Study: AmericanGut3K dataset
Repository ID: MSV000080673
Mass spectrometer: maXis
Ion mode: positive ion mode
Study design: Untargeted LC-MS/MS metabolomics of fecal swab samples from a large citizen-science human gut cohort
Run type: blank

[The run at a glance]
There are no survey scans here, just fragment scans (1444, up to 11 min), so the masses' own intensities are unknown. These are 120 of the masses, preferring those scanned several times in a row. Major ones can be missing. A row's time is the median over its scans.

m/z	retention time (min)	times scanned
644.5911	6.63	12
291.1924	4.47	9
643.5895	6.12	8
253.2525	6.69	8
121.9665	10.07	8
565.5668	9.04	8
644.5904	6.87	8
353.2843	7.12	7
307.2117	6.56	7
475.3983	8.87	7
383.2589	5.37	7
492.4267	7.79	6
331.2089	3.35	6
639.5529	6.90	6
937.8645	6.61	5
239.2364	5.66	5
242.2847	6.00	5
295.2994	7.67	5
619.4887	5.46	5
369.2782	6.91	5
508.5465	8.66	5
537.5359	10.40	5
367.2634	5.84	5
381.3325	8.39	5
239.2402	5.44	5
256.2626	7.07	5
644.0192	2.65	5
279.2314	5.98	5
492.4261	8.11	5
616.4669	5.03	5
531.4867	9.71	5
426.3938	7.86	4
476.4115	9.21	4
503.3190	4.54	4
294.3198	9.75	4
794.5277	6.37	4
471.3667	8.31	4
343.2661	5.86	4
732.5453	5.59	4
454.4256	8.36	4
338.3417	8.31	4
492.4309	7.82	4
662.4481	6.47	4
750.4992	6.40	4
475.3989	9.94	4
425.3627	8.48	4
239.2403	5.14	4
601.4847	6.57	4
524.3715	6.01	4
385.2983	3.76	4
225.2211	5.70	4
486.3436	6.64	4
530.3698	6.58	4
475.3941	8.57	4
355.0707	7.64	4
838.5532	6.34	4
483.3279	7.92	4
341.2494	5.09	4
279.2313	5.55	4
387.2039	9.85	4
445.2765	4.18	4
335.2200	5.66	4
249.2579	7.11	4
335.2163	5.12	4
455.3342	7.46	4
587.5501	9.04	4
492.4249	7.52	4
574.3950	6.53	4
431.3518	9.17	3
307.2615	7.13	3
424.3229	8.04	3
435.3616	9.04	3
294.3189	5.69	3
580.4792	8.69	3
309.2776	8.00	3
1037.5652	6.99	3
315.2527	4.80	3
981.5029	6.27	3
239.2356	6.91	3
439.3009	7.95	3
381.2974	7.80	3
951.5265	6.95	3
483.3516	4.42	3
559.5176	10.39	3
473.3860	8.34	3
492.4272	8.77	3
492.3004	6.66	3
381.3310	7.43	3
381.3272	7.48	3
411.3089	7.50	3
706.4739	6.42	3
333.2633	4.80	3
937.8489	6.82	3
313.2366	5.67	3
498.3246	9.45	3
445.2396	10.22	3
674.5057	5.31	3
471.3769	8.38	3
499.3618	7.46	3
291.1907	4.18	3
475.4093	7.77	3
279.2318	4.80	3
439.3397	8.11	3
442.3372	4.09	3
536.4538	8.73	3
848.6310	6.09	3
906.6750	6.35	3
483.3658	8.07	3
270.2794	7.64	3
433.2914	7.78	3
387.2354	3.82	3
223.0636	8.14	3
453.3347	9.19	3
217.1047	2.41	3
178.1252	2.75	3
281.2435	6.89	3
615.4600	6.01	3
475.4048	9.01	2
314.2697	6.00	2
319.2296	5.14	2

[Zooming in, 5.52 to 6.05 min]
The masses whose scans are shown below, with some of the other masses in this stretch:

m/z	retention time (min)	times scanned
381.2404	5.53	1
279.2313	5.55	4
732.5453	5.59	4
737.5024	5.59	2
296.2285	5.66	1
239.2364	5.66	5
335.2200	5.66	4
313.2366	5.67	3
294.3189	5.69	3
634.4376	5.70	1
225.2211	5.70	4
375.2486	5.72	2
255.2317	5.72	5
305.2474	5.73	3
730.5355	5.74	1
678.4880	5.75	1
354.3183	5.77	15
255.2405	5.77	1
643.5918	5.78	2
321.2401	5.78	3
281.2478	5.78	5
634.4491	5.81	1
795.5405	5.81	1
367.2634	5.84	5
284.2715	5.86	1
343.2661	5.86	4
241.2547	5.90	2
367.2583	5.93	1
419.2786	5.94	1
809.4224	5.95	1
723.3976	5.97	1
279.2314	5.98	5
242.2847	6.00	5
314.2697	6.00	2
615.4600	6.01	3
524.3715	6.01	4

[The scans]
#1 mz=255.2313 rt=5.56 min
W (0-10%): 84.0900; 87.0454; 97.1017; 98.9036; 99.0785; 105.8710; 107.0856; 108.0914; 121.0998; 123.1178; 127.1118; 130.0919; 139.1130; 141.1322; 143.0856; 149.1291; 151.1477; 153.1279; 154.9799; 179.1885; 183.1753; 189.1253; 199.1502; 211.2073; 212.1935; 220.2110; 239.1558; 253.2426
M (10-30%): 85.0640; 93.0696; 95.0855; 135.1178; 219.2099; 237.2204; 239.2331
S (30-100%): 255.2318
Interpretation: Best ion formula, uncertain: C16H31O2+.

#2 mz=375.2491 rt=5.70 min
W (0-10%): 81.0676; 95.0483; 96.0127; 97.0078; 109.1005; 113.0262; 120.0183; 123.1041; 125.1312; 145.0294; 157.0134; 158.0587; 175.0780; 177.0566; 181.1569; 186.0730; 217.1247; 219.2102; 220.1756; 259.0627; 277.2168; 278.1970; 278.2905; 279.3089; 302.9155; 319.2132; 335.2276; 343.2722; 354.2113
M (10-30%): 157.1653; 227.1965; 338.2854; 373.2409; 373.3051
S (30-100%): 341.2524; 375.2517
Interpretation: By mass alone: 125.1312 C9H17+, 109.1005 C8H13+.

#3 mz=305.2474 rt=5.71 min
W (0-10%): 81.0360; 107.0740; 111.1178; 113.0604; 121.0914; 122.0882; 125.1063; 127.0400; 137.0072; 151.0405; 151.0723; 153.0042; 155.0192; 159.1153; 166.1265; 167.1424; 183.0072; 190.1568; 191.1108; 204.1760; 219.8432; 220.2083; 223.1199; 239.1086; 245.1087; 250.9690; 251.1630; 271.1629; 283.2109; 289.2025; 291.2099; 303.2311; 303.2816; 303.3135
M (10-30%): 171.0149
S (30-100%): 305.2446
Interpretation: Best ion formula, uncertain: C20H33O2+.

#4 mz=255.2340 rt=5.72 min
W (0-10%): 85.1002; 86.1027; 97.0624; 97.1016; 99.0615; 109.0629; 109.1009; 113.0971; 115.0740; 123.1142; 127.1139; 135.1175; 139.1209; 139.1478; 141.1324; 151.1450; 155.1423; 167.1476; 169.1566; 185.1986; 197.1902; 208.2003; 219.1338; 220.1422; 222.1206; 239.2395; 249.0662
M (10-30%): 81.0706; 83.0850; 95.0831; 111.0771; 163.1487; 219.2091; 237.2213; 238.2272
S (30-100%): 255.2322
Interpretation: By mass alone: 97.1016 C7H13+, 81.0706 C6H9+.

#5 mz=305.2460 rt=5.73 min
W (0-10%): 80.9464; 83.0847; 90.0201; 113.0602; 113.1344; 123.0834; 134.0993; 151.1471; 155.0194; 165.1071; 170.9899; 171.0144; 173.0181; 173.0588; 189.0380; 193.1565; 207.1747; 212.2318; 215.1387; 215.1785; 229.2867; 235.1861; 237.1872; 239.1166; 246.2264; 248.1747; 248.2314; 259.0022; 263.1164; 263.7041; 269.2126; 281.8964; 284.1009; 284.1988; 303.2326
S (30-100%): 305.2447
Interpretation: Best ion formula, uncertain: C20H33O2+. A better scan would help confirm this.

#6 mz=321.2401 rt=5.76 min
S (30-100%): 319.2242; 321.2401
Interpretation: Best ion formula, uncertain: C20H33O3+. A better scan would help confirm this.

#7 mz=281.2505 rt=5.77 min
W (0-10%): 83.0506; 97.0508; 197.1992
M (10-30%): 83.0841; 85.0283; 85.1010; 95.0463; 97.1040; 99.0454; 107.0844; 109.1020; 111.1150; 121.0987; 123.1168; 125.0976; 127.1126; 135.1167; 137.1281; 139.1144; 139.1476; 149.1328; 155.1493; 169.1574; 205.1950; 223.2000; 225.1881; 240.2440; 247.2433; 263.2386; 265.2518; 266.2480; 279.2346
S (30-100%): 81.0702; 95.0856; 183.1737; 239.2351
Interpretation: Mass differences fit H2O to 263.2386, C4H8 to 225.1881. By mass alone: 81.0702 C6H9+.

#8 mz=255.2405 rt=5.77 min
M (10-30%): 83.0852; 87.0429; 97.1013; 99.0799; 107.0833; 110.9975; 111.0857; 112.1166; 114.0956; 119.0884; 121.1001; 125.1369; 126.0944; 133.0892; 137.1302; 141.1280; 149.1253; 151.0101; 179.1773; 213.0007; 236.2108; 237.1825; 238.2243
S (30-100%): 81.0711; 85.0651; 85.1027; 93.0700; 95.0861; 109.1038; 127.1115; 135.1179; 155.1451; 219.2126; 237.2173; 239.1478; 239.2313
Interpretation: Unassigned.

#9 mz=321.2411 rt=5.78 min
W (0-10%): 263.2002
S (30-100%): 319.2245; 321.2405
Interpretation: Best ion formula, uncertain: C20H33O3+. A better scan would help confirm this.

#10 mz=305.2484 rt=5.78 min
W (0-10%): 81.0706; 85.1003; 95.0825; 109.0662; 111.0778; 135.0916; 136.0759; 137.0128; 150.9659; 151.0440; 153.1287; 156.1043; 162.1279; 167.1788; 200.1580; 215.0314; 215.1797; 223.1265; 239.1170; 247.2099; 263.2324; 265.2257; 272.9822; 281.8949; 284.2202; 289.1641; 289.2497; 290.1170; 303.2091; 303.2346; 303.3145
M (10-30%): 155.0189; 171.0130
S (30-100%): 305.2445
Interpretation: By mass alone: 167.1788 C12H23+, 85.1003 C6H13+, 81.0706 C6H9+.

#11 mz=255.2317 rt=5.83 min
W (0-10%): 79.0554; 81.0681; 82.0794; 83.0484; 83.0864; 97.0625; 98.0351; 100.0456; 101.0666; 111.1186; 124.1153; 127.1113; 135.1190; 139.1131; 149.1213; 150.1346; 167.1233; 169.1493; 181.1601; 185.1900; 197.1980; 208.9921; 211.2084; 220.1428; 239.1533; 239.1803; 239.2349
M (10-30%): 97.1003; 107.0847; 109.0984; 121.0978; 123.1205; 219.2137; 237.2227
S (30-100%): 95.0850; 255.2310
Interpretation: Ion formula C16H31O2+; adduct and structure open.

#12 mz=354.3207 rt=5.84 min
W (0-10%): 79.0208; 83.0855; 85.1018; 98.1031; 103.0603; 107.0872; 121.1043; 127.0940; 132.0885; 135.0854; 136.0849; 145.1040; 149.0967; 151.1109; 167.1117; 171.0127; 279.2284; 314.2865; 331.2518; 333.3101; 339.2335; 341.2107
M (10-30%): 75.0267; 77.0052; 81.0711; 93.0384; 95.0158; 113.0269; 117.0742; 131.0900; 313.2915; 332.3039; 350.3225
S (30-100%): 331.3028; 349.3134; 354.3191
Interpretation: By mass alone: 85.1018 C6H13+, 83.0855 C6H11+.

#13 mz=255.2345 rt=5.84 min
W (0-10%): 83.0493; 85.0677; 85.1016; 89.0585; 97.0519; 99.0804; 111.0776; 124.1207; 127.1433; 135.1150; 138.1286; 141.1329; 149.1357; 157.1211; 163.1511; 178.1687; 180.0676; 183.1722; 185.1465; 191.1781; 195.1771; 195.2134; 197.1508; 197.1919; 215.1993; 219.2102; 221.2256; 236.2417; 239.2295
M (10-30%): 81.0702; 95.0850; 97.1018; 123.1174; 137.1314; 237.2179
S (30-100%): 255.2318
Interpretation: Mass differences fit C2H4O2 to 195.2134. By mass alone: 97.1018 C7H13+.

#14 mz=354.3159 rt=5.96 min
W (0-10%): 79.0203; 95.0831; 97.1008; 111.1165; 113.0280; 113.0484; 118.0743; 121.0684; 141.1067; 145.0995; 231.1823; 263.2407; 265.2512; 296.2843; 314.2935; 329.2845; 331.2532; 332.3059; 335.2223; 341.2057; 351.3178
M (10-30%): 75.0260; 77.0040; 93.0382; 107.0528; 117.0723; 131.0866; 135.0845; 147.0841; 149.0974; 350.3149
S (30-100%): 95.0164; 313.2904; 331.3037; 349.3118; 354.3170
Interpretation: By mass alone: 111.1165 C8H15+, 97.1008 C7H13+.

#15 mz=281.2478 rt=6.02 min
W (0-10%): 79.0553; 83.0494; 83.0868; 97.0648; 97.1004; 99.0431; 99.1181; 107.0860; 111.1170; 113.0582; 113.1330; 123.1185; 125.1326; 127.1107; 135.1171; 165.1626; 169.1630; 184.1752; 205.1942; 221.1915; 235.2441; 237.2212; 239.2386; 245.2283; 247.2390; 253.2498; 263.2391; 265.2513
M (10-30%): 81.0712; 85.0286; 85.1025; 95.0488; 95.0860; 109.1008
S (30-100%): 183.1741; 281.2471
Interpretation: Ion formula C18H33O2+; adduct and structure open. Estimated probability 1.00.
Fragment ions: 83.0494 C5H7O+; 85.0286 C4H5O2+; 95.0488 C6H7O+; 95.0860 C7H11+; 97.0648 C6H9O+; 97.1004 C7H13+; 99.0431 C5H7O2+; 107.0860 C8H11+; 109.1008 C8H13+; 111.1170 C8H15+; 113.1330 C8H17+; 125.1326 C9H17+; 127.1107 C8H15O+; 135.1171 C10H15+; 165.1626 C12H21+; 183.1741 C12H23O+ (loss of C6H10O); 205.1942 C15H25+ (loss of C3H8O2); 237.2212 C16H29O+ (loss of C2H4O); 281.2471 C18H33O2+ (precursor)

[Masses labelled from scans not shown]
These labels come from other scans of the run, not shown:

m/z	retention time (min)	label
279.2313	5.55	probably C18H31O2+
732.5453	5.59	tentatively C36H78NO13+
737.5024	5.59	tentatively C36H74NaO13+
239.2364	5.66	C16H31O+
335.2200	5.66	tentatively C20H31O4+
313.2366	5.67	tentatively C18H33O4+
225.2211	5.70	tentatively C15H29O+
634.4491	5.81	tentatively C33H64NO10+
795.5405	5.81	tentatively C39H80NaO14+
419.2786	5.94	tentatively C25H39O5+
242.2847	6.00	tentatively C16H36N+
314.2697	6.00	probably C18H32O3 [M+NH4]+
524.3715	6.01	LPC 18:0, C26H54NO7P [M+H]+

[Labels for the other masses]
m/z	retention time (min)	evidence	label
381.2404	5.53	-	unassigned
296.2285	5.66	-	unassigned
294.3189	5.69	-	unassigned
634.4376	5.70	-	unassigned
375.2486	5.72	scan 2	unassigned
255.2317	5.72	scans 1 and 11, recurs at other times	tentatively C16H31O2+ (perhaps background, or a peak's tail)
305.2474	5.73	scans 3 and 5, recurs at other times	tentatively C20H33O2+ (perhaps background, or a peak's tail)
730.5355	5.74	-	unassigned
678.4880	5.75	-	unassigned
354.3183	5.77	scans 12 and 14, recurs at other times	unassigned (perhaps background, or a peak's tail)
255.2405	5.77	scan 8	unassigned
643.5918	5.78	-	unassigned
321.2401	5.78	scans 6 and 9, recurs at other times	tentatively C20H33O3+ (perhaps background, or a peak's tail)
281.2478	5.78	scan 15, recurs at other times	C18H33O2+ (perhaps background, or a peak's tail)
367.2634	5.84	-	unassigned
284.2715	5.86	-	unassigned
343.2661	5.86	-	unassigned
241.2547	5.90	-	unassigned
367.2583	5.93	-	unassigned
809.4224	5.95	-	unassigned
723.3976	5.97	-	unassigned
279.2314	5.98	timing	probably [M+H-H2O]+ of the molecule that gives 314.2697 (C18H32O3)
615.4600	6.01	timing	probably [2M+Na]+ of the molecule that gives 314.2697 (C18H32O3)

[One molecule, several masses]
- At 6.00 min, 3 masses probably come from one molecule, C18H32O3: 314.2697 [M+NH4]+, 279.2314 [M+H-H2O]+ and 615.4600 [2M+Na]+.